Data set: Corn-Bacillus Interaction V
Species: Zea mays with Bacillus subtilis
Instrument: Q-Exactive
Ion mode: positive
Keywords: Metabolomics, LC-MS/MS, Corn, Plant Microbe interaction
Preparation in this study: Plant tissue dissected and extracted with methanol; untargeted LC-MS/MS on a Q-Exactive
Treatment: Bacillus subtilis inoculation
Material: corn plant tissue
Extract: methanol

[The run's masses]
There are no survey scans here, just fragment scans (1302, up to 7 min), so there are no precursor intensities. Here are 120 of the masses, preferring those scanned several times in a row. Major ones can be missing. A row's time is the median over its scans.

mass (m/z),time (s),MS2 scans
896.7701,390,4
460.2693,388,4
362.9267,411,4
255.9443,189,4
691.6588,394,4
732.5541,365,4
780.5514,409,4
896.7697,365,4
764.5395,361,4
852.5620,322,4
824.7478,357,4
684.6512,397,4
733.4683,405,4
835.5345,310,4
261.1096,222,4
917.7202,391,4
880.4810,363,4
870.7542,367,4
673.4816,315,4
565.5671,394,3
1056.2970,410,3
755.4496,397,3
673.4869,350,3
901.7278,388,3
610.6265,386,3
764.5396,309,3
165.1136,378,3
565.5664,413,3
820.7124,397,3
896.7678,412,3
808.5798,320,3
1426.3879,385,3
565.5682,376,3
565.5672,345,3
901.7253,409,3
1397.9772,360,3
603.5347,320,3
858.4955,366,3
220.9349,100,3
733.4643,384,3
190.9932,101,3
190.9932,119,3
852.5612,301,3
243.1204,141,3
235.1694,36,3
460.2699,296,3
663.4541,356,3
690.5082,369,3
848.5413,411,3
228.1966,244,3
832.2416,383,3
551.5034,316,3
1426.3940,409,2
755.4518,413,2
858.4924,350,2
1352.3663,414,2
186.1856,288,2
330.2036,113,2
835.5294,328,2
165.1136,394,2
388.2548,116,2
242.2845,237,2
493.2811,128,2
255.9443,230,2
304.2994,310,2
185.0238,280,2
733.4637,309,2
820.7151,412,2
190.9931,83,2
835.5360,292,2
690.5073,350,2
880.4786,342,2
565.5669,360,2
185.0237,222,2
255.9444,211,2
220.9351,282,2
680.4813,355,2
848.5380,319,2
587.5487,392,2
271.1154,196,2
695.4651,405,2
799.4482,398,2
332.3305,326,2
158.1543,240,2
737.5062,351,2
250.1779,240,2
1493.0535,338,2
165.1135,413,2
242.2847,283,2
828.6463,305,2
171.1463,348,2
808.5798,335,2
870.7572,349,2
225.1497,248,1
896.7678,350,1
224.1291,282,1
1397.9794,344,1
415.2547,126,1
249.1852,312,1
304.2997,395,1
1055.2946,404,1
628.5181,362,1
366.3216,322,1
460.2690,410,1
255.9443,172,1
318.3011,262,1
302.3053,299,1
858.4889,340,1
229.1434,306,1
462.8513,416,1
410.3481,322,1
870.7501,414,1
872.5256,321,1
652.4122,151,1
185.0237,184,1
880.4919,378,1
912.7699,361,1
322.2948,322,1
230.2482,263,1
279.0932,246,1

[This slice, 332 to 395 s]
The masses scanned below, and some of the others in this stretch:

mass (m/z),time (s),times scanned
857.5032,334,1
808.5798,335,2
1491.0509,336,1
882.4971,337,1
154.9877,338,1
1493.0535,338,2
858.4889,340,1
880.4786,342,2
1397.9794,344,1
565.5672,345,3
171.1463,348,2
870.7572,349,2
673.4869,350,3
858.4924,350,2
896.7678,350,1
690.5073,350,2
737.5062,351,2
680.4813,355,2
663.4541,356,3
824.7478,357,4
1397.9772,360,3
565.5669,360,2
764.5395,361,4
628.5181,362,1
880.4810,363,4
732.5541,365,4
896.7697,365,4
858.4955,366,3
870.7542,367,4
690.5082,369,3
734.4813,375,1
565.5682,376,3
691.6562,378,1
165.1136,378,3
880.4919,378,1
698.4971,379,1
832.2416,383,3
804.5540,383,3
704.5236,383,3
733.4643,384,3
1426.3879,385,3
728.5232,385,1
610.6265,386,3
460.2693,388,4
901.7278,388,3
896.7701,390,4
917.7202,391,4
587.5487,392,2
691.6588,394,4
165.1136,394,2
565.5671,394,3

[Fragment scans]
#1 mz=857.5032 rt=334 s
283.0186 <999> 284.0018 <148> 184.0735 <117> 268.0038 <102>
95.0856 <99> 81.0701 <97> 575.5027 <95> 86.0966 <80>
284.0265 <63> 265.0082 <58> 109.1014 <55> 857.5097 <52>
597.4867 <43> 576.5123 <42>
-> Low-mass fragments fit 109.1014 C8H13+, 95.0856 C7H11+, 86.0966 C5H12N+, 81.0701 C6H9+.

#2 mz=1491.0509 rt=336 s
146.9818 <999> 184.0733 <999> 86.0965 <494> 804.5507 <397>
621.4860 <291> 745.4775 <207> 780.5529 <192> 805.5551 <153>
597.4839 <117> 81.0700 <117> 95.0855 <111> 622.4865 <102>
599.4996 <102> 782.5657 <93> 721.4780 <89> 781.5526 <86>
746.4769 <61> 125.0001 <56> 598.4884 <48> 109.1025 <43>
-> Low-mass fragments fit 95.0855 C7H11+, 86.0965 C5H12N+, 81.0700 C6H9+.

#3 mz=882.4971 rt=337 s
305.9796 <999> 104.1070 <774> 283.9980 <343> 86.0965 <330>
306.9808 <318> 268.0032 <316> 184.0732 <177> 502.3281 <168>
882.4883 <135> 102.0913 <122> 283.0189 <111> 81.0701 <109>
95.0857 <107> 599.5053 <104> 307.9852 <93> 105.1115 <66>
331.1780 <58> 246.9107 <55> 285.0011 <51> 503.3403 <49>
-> Low-mass fragments fit 104.1070 C5H14NO+, 95.0857 C7H11+, 86.0965 C5H12N+, 81.0701 C6H9+. Possible markers: 104.1070 (choline).

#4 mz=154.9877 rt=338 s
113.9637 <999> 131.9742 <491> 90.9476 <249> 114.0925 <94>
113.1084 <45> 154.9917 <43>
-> Reads as inorganic or metal-containing ion.

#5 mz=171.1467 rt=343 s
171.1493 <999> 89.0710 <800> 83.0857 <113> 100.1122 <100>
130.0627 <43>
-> Likely formula C9H18N2O ([M+H]+, ion C9H19N2O+).
Peaks: m/z 83.0857 C6H11+ loss of C3H8N2O; m/z 89.0710 C3H9N2O+ loss of C6H10; m/z 100.1122 C6H14N+ loss of C3H5NO; m/z 171.1493 C9H19N2O+ (precursor)

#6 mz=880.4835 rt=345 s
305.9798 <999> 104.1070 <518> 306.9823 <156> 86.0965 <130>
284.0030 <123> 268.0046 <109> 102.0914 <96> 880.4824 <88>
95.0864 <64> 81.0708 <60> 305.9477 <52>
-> Low-mass fragments fit 104.1070 C5H14NO+, 95.0864 C7H11+, 86.0965 C5H12N+, 81.0708 C6H9+. Possible markers: 104.1070 (choline).

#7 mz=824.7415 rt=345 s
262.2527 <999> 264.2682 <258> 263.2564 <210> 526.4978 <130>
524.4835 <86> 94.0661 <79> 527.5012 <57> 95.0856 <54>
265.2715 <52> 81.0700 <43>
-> Low-mass fragments fit 95.0856 C7H11+, 94.0661 C6H8N+.

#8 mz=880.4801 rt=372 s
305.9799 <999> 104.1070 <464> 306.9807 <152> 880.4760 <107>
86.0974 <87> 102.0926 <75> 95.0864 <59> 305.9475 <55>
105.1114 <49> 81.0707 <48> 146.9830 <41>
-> Low-mass fragments fit 104.1070 C5H14NO+, 95.0864 C7H11+, 86.0974 C5H12N+. Possible markers: 104.1070 (choline).

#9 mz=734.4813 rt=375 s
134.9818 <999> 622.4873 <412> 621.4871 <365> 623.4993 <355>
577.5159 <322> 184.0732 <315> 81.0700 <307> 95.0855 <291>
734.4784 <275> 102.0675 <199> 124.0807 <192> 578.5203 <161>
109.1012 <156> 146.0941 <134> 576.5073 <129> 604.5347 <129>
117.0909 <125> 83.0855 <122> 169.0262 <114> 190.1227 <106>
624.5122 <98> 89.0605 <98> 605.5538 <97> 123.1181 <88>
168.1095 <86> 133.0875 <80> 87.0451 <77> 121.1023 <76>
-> Low-mass fragments fit 121.1023 C9H13+, 109.1012 C8H13+, 95.0855 C7H11+, 89.0605 C4H9O2+, 87.0451 C4H7O2+, 83.0855 C6H11+, 81.0700 C6H9+.

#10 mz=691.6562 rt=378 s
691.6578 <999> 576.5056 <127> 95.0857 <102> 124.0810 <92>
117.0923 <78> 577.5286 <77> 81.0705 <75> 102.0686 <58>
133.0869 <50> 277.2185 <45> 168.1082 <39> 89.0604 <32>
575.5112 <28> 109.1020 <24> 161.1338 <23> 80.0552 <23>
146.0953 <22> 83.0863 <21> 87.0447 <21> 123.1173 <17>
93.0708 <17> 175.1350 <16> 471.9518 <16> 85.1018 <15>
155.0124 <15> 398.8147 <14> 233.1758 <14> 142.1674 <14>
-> Low-mass fragments fit 133.0869 C6H13O3+, 123.1173 C9H15+, 109.1020 C8H13+, 95.0857 C7H11+, 93.0708 C7H9+, 89.0604 C4H9O2+, 87.0447 C4H7O2+, 85.1018 C6H13+, 83.0863 C6H11+, 81.0705 C6H9+. Possible markers: 133.0869 (polyethylene glycol unit), 89.0604 (polyethylene glycol unit).

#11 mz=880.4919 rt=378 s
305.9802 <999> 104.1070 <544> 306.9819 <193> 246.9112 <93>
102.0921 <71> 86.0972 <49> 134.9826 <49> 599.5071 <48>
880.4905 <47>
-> Low-mass fragments fit 104.1070 C5H14NO+, 102.0921 C5H12NO+. Possible markers: 104.1070 (choline).

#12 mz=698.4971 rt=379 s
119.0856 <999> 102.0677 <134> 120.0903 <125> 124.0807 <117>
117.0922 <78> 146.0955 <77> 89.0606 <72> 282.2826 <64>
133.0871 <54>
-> Low-mass fragments fit 119.0856 C9H11+, 89.0606 C4H9O2+.

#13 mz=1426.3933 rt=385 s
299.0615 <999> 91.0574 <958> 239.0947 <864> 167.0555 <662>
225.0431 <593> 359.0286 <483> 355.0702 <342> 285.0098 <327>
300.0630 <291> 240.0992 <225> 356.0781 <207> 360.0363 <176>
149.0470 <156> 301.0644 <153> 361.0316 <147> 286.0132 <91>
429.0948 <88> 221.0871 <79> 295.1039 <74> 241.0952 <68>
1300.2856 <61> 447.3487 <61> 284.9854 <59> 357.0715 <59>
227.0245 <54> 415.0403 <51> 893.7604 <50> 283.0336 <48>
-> Reads as siloxane background ion.

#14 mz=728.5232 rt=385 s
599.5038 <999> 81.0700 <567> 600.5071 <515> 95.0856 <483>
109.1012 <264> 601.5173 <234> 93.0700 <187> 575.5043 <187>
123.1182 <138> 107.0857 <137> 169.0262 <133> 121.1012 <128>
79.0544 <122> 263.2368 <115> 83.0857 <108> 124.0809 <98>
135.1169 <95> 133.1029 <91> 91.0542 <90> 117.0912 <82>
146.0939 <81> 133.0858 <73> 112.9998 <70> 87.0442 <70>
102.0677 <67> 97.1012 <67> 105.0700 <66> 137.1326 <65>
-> Likely CCCCCC=CCC=CCCCCCCCC(=O)OCC(COP(=O)(O)OC)OC(=O)CCCCCCCC=CCC=CCCCCC or a close isomer (C40H71O8P, [M+NH4]+).
Peaks: m/z 79.0544 C6H7+; m/z 81.0700 C6H9+; m/z 83.0857 C6H11+; m/z 87.0442 C4H7O2+; m/z 91.0542 C7H7+; m/z 93.0700 C7H9+; m/z 95.0856 C7H11+; m/z 97.1012 C7H13+; m/z 105.0700 C8H9+; m/z 107.0857 C8H11+; m/z 109.1012 C8H13+; m/z 112.9998 CH6O4P+; m/z 117.0912 C6H13O2+; m/z 121.1012 C9H13+; m/z 135.1169 C10H15+; m/z 137.1326 C10H17+; m/z 169.0262 C4H10O5P+; m/z 263.2368 C18H31O+; m/z 575.5043 C37H67O4+ loss of C3H8NO4P; m/z 599.5038 C39H67O4+; m/z 601.5173 C39H69O4+ loss of CH6NO4P

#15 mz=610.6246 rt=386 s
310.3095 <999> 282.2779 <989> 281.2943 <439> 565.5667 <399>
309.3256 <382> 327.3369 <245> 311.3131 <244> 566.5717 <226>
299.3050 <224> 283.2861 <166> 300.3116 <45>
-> Mass differences fit C2H7N to 565.5667. Candidate ion formulas, none certain: C38H80N3O2+, score 0.69. The first would be C38H79N3O2 as [M+H]+. If C38H80N3O2+: fragments: 565.5667 C36H73N2O2+, 327.3369 C20H43N2O+, 310.3095 C20H40NO+, 309.3256 C20H41N2+, 299.3050 C18H39N2O+, 282.2779 C18H36NO+, 281.2943 C18H37N2+.

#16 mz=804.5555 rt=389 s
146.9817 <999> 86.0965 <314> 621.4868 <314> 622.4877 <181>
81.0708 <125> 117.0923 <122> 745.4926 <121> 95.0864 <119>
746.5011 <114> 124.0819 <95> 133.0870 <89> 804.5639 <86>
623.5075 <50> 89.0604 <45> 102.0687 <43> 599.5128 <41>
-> Tentatively the lipid PC O-36:5;O (C44H80NO8P, [M+Na]+).
Peaks: m/z 81.0708 C6H9+; m/z 86.0965 C5H12N+; m/z 95.0864 C7H11+; m/z 146.9817 C2H5NaO4P+; m/z 623.5075 C41H67O4+

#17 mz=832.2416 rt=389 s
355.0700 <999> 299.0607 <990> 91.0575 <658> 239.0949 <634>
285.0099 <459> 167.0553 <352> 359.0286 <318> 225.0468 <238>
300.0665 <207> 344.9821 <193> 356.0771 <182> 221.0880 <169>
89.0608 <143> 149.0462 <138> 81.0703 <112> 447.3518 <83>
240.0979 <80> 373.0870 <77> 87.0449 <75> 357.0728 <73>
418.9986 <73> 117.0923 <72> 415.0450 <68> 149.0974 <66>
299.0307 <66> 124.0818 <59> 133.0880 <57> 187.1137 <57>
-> Reads as siloxane background ion.

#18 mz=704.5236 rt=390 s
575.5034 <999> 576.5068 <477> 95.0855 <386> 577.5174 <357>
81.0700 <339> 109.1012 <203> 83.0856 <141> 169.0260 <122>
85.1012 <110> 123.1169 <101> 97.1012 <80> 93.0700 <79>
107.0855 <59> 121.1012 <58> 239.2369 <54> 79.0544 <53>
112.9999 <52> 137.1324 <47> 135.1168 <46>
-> Likely formula C38H71O8P ([M+NH4]+, ion C38H75NO8P+). Likely class: Glycerophospholipids.
Peaks: m/z 79.0544 C6H7+; m/z 81.0700 C6H9+; m/z 83.0856 C6H11+; m/z 85.1012 C6H13+; m/z 93.0700 C7H9+; m/z 95.0855 C7H11+; m/z 97.1012 C7H13+; m/z 107.0855 C8H11+; m/z 109.1012 C8H13+; m/z 112.9999 CH6O4P+; m/z 121.1012 C9H13+; m/z 123.1169 C9H15+; m/z 135.1168 C10H15+; m/z 137.1324 C10H17+; m/z 169.0260 C4H10O5P+; m/z 239.2369 C16H31O+; m/z 575.5034 C37H67O4+; m/z 577.5174 C37H69O4+ loss of CH6NO4P

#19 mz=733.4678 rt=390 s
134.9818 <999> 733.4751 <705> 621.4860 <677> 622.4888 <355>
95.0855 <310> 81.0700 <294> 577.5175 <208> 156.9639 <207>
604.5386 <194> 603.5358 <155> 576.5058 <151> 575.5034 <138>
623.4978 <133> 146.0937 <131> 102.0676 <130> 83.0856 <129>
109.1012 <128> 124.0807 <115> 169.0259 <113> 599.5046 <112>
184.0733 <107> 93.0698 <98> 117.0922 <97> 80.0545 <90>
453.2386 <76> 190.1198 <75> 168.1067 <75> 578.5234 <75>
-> Low-mass fragments fit 109.1012 C8H13+, 95.0855 C7H11+, 93.0698 C7H9+, 83.0856 C6H11+, 81.0700 C6H9+.

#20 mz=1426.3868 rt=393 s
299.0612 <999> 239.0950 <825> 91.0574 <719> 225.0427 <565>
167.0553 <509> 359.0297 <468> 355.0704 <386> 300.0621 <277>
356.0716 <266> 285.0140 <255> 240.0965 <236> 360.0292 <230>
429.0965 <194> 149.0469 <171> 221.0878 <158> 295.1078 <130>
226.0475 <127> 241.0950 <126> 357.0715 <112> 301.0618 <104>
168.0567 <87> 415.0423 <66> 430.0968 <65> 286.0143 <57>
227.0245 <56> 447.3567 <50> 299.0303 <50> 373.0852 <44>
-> Reads as siloxane background ion.

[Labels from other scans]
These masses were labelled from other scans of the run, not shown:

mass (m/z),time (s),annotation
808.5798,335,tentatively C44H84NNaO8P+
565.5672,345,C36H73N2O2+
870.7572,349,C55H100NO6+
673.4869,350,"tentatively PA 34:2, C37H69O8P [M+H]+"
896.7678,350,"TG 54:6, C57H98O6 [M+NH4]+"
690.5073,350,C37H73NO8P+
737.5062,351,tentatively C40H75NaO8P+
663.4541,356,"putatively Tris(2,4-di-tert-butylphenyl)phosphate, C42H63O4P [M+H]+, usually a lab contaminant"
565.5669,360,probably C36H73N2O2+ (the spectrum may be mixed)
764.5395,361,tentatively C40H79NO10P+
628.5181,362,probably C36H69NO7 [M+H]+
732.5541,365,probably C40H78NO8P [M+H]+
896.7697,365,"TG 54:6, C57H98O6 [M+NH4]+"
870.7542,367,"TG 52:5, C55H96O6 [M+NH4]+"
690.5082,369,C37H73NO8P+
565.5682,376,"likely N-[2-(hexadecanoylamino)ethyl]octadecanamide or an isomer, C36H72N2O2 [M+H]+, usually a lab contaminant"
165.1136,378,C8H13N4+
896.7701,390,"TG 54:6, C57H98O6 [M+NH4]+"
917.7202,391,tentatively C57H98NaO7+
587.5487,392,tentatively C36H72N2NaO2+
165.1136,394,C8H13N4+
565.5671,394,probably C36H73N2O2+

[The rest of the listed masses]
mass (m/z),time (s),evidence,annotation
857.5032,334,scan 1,no label
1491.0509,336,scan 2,no label
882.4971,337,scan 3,no label
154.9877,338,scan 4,probably an inorganic or metal-containing ion
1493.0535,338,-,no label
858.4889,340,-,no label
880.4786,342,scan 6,no label
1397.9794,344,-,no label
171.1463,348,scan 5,probably C9H18N2O [M+H]+
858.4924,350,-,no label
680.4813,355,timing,"probably [M+NH4]+ of the molecule that gives 663.4541 (putatively Tris(2,4-di-tert-butylphenyl)phosphate), usually a lab contaminant"
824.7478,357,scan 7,no label
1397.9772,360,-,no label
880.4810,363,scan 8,no label
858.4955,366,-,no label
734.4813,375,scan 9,no label
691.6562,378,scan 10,no label
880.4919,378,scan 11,no label
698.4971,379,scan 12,no label
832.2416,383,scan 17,probably a siloxane background ion
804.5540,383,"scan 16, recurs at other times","tentatively PC O-36:5;O, C44H80NO8P [M+Na]+ (perhaps background, or a peak's tail)"
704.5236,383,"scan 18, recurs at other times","probably C38H71O8P [M+NH4]+ (perhaps background, or a peak's tail)"
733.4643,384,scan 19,no label
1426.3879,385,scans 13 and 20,probably a siloxane background ion
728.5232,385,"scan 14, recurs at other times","likely CCCCCC=CCC=CCCCCCCCC(=O)OCC(COP(=O)(O)OC)OC(=O)CCCCCCCC=CCC=CCCCCC or an isomer, C40H71O8P [M+NH4]+ (perhaps background, or a peak's tail)"
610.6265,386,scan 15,no label
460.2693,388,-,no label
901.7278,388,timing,probably [M+Na]+ of the molecule that gives 896.7701 (TG 54:6)
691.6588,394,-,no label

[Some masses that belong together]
- At 356 s, 2 masses probably come from one molecule, putatively Tris(2,4-di-tert-butylphenyl)phosphate (C42H63O4P), usually a lab contaminant: 663.4541 [M+H]+ and 680.4813 [M+NH4]+.
- At 390 s, 2 masses probably come from one molecule, TG 54:6 (C57H98O6): 896.7701 [M+NH4]+ and 901.7278 [M+Na]+.